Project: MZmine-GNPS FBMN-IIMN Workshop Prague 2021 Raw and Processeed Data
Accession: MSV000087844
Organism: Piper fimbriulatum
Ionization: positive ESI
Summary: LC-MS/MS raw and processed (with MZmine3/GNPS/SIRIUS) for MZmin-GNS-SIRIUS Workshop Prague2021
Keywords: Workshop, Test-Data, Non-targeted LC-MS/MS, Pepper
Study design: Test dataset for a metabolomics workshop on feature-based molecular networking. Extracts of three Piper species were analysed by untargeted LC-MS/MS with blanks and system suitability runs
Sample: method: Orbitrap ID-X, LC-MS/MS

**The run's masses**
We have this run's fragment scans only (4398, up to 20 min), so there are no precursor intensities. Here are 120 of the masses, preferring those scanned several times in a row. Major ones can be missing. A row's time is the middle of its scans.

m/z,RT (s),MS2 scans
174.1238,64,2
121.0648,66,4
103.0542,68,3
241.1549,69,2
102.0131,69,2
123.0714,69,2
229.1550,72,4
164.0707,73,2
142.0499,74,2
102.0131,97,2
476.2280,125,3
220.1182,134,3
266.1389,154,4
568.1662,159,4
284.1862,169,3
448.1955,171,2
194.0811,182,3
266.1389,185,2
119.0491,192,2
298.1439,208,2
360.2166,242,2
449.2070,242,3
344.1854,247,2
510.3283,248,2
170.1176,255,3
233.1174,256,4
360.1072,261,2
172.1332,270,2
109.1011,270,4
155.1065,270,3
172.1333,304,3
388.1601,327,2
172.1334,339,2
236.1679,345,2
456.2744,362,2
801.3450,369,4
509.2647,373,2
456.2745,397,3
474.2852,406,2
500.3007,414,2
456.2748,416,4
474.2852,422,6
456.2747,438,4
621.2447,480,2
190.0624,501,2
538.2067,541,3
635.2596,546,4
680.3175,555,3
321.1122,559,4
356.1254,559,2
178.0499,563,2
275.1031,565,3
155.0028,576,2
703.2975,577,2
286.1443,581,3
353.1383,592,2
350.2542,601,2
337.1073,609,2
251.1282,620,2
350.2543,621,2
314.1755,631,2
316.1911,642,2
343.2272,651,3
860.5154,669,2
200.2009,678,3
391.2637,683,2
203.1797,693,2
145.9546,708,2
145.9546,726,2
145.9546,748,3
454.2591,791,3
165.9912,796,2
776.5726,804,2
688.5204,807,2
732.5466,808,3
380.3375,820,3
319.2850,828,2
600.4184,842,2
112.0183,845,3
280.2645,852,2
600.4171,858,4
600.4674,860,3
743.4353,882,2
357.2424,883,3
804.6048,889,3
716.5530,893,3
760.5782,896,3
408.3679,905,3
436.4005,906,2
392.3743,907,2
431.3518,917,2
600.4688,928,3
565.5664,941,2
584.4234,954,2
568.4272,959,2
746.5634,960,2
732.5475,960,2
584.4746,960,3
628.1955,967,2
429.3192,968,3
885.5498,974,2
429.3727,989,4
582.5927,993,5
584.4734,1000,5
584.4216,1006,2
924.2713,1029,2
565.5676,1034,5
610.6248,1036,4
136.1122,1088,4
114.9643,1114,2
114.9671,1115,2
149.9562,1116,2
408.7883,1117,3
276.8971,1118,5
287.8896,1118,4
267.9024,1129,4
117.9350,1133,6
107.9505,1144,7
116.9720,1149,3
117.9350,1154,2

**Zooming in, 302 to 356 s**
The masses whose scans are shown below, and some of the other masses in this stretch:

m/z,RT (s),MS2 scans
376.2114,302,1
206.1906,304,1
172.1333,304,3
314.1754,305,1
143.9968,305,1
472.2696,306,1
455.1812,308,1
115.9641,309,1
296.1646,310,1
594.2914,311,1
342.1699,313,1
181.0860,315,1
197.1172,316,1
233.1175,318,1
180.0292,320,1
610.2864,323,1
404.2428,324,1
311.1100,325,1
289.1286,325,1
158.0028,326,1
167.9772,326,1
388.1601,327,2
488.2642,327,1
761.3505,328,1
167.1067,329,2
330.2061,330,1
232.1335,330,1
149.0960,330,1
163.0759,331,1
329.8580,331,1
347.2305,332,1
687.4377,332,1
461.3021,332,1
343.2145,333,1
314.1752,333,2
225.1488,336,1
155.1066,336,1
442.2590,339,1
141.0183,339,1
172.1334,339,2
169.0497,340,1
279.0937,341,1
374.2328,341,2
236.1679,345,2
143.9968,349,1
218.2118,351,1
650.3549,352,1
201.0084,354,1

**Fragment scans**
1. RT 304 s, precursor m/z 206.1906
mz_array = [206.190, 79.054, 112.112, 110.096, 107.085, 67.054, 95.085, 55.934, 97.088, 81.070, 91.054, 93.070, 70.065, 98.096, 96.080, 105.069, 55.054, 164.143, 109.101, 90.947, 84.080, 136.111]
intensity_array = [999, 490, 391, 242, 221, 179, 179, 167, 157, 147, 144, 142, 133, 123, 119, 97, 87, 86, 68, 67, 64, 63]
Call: The ion is C14H24N+.
Peaks:
206.190: C14H24N+ precursor
164.143: C11H18N+ (loss of C3H6)
136.111: C9H14N+ (loss of C5H10)
112.112: C7H14N+ (loss of C7H10)
110.096: C7H12N+ (loss of C7H12)
109.101: C8H13+ (loss of C6H11N)
107.085: C8H11+ (loss of C6H13N)
105.069: C8H9+ (loss of C6H15N)
98.096: C6H12N+ (loss of C8H12)
96.080: C6H10N+ (loss of C8H14)
95.085: C7H11+ (loss of C7H13N)
93.070: C7H9+ (loss of C7H15N)
91.054: C7H7+ (loss of C7H17N)
84.080: C5H10N+ (loss of C9H14)
81.070: C6H9+ (loss of C8H15N)
79.054: C6H7+ (loss of C8H17N)
70.065: C4H8N+ (loss of C10H16)
67.054: C5H7+ (loss of C9H17N)
55.054: C4H7+ (loss of C10H17N)

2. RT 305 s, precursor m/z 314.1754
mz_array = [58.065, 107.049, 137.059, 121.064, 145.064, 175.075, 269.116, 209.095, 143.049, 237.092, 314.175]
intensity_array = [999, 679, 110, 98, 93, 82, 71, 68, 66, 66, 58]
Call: [M]+ of Lotusine (C19H24NO3); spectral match. COc1cc2c(cc1O)CC[N+](C)(C)C2Cc1ccc(O)cc1 Could also be Magnocurarine (COc1cc2c(cc1O)C(Cc1ccc(O)cc1)[N+](C)(C)CC2). Compound class: Organoheterocyclic compounds / Isoquinolines and derivatives.
Peaks:
314.175: C19H24NO3+ precursor
269.116: C17H17O3+ (loss of C2H7N)
209.095: C15H13O+ (loss of C4H11NO2)
175.075: C11H11O2+ (loss of C8H13NO)
145.064: C10H9O+ (loss of C9H15NO2)
143.049: C10H7O+ (loss of C9H17NO2)
137.059: C8H9O2+ (loss of C11H15NO)
121.064: C8H9O+ (loss of C11H15NO2)
107.049: C7H7O+
58.065: C3H8N+

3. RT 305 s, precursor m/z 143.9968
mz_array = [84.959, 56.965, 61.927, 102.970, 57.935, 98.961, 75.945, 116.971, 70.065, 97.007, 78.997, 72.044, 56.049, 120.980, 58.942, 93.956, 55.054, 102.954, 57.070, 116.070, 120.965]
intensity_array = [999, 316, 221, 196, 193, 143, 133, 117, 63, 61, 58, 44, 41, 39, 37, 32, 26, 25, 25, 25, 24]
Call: Likely inorganic or metal-containing ion.

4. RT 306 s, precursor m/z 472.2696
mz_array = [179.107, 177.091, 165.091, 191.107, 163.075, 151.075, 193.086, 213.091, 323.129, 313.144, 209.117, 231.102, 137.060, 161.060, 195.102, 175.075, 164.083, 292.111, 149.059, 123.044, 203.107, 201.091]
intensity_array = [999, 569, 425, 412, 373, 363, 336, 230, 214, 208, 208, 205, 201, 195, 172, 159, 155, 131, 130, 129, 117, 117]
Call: Ion formula probably C27H38NO6+.
Peaks:
231.102: C14H15O3+
213.091: C14H13O2+
209.117: C12H17O3+
203.107: C13H15O2+
201.091: C13H13O2+
195.102: C11H15O3+
193.086: C11H13O3+
191.107: C12H15O2+
179.107: C11H15O2+
177.091: C11H13O2+
175.075: C11H11O2+
165.091: C10H13O2+
164.083: C10H12O2+•
163.075: C10H11O2+
161.060: C10H9O2+
151.075: C9H11O2+
149.059: C9H9O2+
137.060: C8H9O2+
123.044: C7H7O2+

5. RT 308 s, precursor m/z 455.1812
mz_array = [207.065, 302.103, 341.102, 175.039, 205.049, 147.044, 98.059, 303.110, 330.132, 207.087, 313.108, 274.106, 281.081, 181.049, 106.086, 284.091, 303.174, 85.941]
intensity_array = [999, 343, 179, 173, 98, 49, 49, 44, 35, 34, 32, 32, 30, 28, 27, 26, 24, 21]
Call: Tentative formulas, best first: C24H27N2O7+ 0.86. Top candidate: [M+H]+ of C24H26N2O7. Under C24H27N2O7+: peaks explained: 341.102 C19H17O6+, 302.103 C16H16NO5+, 207.065 C11H11O4+, 205.049 C11H9O4+, 175.039 C10H7O3+, 147.044 C9H7O2+, 98.059 C5H8NO+.

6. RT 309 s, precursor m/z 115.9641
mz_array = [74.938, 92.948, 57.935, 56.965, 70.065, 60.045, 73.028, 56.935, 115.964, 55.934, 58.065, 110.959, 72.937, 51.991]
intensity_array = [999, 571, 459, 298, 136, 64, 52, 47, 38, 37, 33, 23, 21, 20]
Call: Reads as nickel adduct ion (NiC2H4NO+).

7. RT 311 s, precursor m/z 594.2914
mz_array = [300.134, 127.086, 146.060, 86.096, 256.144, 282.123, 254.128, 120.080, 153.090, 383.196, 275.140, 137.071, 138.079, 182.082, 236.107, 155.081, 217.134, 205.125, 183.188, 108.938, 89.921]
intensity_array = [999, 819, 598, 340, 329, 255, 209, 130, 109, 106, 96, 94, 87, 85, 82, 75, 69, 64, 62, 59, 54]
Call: Small ions: 155.081 C7H11N2O2+, 137.071 C7H9N2O+, 127.086 C6H11N2O+, 120.080 C8H10N+, 86.096 C5H12N+.

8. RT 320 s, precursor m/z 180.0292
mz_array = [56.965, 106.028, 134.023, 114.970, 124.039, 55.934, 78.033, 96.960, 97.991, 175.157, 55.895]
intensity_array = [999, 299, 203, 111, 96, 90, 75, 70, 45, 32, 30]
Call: Likely inorganic or metal-containing ion.

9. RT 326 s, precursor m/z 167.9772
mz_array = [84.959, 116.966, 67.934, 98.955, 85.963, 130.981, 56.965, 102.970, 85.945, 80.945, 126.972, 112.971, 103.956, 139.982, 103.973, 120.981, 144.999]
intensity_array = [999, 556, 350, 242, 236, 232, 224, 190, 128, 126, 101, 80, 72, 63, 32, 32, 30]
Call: Likely inorganic or metal-containing ion. This scan alone may not settle the call.

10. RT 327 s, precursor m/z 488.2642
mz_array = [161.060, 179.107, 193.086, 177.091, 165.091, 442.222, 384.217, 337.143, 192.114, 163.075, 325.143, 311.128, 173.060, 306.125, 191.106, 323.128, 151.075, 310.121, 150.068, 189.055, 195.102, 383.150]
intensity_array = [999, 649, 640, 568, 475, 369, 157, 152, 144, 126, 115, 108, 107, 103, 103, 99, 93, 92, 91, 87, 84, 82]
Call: Ion formula probably C27H38NO7+.
Peaks:
442.222: C25H32NO6+ (loss of C2H6O)
384.217: C23H30NO4+ (loss of C4H8O3)
325.143: C20H21O4+ (loss of C7H17NO3)
195.102: C11H15O3+
193.086: C11H13O3+
192.114: C12H16O2+•
191.106: C12H15O2+
189.055: C11H9O3+
179.107: C11H15O2+
177.091: C11H13O2+
173.060: C11H9O2+
165.091: C10H13O2+
163.075: C10H11O2+
161.060: C10H9O2+
151.075: C9H11O2+

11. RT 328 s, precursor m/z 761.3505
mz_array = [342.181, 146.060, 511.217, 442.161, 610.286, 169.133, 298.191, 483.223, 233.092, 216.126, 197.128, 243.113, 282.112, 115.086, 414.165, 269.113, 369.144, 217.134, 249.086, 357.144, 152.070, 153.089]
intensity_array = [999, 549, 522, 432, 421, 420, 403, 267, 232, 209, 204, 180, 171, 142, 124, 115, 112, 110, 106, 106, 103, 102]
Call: Small ions: 169.133 C9H17N2O+, 152.070 C8H10NO2+, 115.086 C5H11N2O+.

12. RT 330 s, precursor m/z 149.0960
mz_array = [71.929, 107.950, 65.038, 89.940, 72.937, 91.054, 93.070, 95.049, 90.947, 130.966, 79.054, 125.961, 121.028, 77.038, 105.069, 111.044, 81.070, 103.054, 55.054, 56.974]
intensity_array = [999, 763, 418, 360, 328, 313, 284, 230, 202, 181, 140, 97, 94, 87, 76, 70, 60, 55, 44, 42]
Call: The ion is C10H13O+. Some main peaks are unassigned, so the spectrum may be mixed.

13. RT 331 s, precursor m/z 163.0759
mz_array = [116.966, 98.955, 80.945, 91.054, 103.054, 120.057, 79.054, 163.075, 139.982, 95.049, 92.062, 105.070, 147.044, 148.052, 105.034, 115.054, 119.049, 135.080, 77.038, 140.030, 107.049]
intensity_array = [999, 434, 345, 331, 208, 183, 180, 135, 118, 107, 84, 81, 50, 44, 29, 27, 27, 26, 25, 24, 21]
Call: The ion is C10H11O2+. Some main peaks are unassigned, so the spectrum may be mixed.

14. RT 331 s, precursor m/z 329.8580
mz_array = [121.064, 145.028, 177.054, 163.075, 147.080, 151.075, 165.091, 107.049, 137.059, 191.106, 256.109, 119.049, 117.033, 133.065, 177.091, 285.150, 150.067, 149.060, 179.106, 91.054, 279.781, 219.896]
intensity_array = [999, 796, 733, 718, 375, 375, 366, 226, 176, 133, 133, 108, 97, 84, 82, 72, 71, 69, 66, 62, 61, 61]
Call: Small ions: 121.064 C8H9O+, 107.049 C7H7O+, 91.054 C7H7+.

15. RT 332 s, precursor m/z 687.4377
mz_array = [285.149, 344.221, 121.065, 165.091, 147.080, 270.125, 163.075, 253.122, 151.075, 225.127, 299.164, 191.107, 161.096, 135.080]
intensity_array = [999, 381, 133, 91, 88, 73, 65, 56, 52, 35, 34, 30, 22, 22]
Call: Small ions: 165.091 C10H13O2+, 151.075 C9H11O2+, 121.065 C8H9O+. Tentative formulas, best first: C42H59N2O6+ 0.16.

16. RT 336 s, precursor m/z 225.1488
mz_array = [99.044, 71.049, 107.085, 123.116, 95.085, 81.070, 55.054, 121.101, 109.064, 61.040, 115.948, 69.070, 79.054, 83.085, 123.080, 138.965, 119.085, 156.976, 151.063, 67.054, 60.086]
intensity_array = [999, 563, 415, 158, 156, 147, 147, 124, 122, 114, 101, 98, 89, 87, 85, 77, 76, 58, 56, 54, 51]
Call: Ion formula probably C13H21O3+. This ion alone may not settle the call.
Peaks:
123.116: C9H15+ (loss of C4H6O3)
123.080: C8H11O+ (loss of C5H10O2)
121.101: C9H13+ (loss of C4H8O3)
119.085: C9H11+ (loss of C4H10O3)
109.064: C7H9O+ (loss of C6H12O2)
107.085: C8H11+ (loss of C5H10O3)
99.044: C5H7O2+ (loss of C8H14O)
95.085: C7H11+ (loss of C6H10O3)
83.085: C6H11+ (loss of C7H10O3)
81.070: C6H9+ (loss of C7H12O3)
79.054: C6H7+ (loss of C7H14O3)
71.049: C4H7O+ (loss of C9H14O2)
69.070: C5H9+ (loss of C8H12O3)
67.054: C5H7+ (loss of C8H14O3)
55.054: C4H7+ (loss of C9H14O3)

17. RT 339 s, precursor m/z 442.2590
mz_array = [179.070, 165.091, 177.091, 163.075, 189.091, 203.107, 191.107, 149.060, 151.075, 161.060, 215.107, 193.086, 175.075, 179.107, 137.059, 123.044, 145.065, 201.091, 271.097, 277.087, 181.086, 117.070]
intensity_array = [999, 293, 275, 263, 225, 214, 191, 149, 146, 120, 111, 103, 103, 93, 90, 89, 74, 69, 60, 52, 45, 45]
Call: [M+NH4]+ of C26H32O5, probably Licoricidin, COc1c(CC=C(C)C)c(O)cc2c1CC(c1ccc(O)c(CC=C(C)C)c1O)CO2.
Peaks:
215.107: C14H15O2+
203.107: C13H15O2+
201.091: C13H13O2+
193.086: C11H13O3+
191.107: C12H15O2+
189.091: C12H13O2+
181.086: C10H13O3+
179.107: C11H15O2+
179.070: C10H11O3+
177.091: C11H13O2+
175.075: C11H11O2+
165.091: C10H13O2+
163.075: C10H11O2+
161.060: C10H9O2+
151.075: C9H11O2+
149.060: C9H9O2+
145.065: C10H9O+
137.059: C8H9O2+
123.044: C7H7O2+
117.070: C9H9+
Ranked candidates for C26H32O5 [M+NH4]+:
Licoricidin, COc1c(CC=C(C)C)c(O)cc2c1CC(c1ccc(O)c(CC=C(C)C)c1O)CO2, p=0.80
other, p=0.20

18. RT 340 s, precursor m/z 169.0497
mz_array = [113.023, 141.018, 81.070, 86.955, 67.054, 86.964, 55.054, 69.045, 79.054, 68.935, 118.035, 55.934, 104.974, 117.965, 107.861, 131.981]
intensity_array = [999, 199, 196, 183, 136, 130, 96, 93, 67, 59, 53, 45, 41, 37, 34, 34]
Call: Likely formula C8H8O4 ([M+H]+, ion C8H9O4+).
Peaks:
141.018: C6H5O4+ (loss of C2H4)
113.023: C5H5O3+ (loss of C3H4O)
81.070: C6H9+ (loss of C2O4)
79.054: C6H7+ (loss of C2H2O4)
67.054: C5H7+ (loss of C3H2O4)
55.054: C4H7+ (loss of C4H2O4)
Ranked candidates for C8H8O4 [M+H]+:
2-ethoxy-5-hydroxycyclohexa-2,5-diene-1,4-dione, CCOC1=CC(=O)C(O)=CC1=O, p=0.41
CCOC1=CC(=O)C=C(O)C1=O (in silico), p=0.04
other, p=0.55

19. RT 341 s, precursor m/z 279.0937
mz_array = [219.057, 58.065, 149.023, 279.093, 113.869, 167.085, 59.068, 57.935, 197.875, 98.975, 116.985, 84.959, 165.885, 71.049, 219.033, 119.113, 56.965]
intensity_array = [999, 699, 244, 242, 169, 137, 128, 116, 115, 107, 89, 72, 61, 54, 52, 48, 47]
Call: Small ions: 167.085 C13H11+, 71.049 C4H7O+, 58.065 C3H8N+.

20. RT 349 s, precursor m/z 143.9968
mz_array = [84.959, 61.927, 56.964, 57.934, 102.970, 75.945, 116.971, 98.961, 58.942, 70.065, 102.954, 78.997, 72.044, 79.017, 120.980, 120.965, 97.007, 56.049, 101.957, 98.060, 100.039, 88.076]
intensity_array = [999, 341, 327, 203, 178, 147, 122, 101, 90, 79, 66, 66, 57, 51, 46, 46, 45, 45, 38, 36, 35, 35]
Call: Likely inorganic or metal-containing ion.

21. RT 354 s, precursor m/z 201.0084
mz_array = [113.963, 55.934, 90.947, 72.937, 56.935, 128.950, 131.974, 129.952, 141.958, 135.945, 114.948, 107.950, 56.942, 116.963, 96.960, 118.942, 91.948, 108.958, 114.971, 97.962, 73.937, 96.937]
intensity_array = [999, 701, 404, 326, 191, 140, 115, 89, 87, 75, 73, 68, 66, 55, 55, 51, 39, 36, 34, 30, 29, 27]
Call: Likely inorganic or metal-containing ion.

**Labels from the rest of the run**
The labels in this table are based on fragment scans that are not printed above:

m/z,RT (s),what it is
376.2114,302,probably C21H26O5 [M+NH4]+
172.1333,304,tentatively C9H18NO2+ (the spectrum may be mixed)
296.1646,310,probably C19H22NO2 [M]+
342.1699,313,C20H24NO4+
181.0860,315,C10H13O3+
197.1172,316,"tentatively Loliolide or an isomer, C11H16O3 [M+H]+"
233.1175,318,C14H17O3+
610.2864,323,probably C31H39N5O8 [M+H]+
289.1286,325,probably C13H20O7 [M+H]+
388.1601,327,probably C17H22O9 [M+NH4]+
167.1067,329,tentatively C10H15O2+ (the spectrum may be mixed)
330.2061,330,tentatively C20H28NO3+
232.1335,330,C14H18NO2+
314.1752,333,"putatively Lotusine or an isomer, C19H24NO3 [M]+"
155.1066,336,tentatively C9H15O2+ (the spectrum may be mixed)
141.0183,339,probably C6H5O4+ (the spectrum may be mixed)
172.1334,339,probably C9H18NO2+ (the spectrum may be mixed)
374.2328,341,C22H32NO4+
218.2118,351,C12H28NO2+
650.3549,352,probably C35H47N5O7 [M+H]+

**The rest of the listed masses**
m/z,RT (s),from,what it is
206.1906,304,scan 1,C14H24N+
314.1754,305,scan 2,"putatively Lotusine or an isomer, C19H24NO3 [M]+"
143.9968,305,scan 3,probably an inorganic or metal-containing ion
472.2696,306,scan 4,tentatively C27H38NO6+
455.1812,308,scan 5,unlabelled
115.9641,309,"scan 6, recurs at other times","probably a nickel adduct ion (perhaps background, or a peak's tail)"
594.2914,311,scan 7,unlabelled
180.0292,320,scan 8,probably an inorganic or metal-containing ion
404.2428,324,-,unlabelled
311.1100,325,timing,probably [M+Na]+ of the molecule that gives 289.1286 (C13H20O7)
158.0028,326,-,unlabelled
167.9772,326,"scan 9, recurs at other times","probably an inorganic or metal-containing ion (perhaps background, or a peak's tail)"
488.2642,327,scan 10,tentatively C27H38NO7+
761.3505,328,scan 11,unlabelled
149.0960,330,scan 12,probably C10H13O+ (the spectrum may be mixed)
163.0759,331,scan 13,probably C10H11O2+ (the spectrum may be mixed)
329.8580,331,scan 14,unlabelled
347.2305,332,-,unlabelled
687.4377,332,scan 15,unlabelled
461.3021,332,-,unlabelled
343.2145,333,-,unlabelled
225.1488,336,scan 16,tentatively C13H21O3+
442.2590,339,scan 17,"likely Licoricidin, C26H32O5 [M+NH4]+"
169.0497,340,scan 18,probably C8H8O4 [M+H]+
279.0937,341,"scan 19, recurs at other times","unlabelled (perhaps background, or a peak's tail)"
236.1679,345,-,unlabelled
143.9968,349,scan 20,probably an inorganic or metal-containing ion
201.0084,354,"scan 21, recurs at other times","probably an inorganic or metal-containing ion (perhaps background, or a peak's tail)"

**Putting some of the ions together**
- At 325 s, 2 masses probably come from one molecule, C13H20O7: 289.1286 [M+H]+ and 311.1100 [M+Na]+.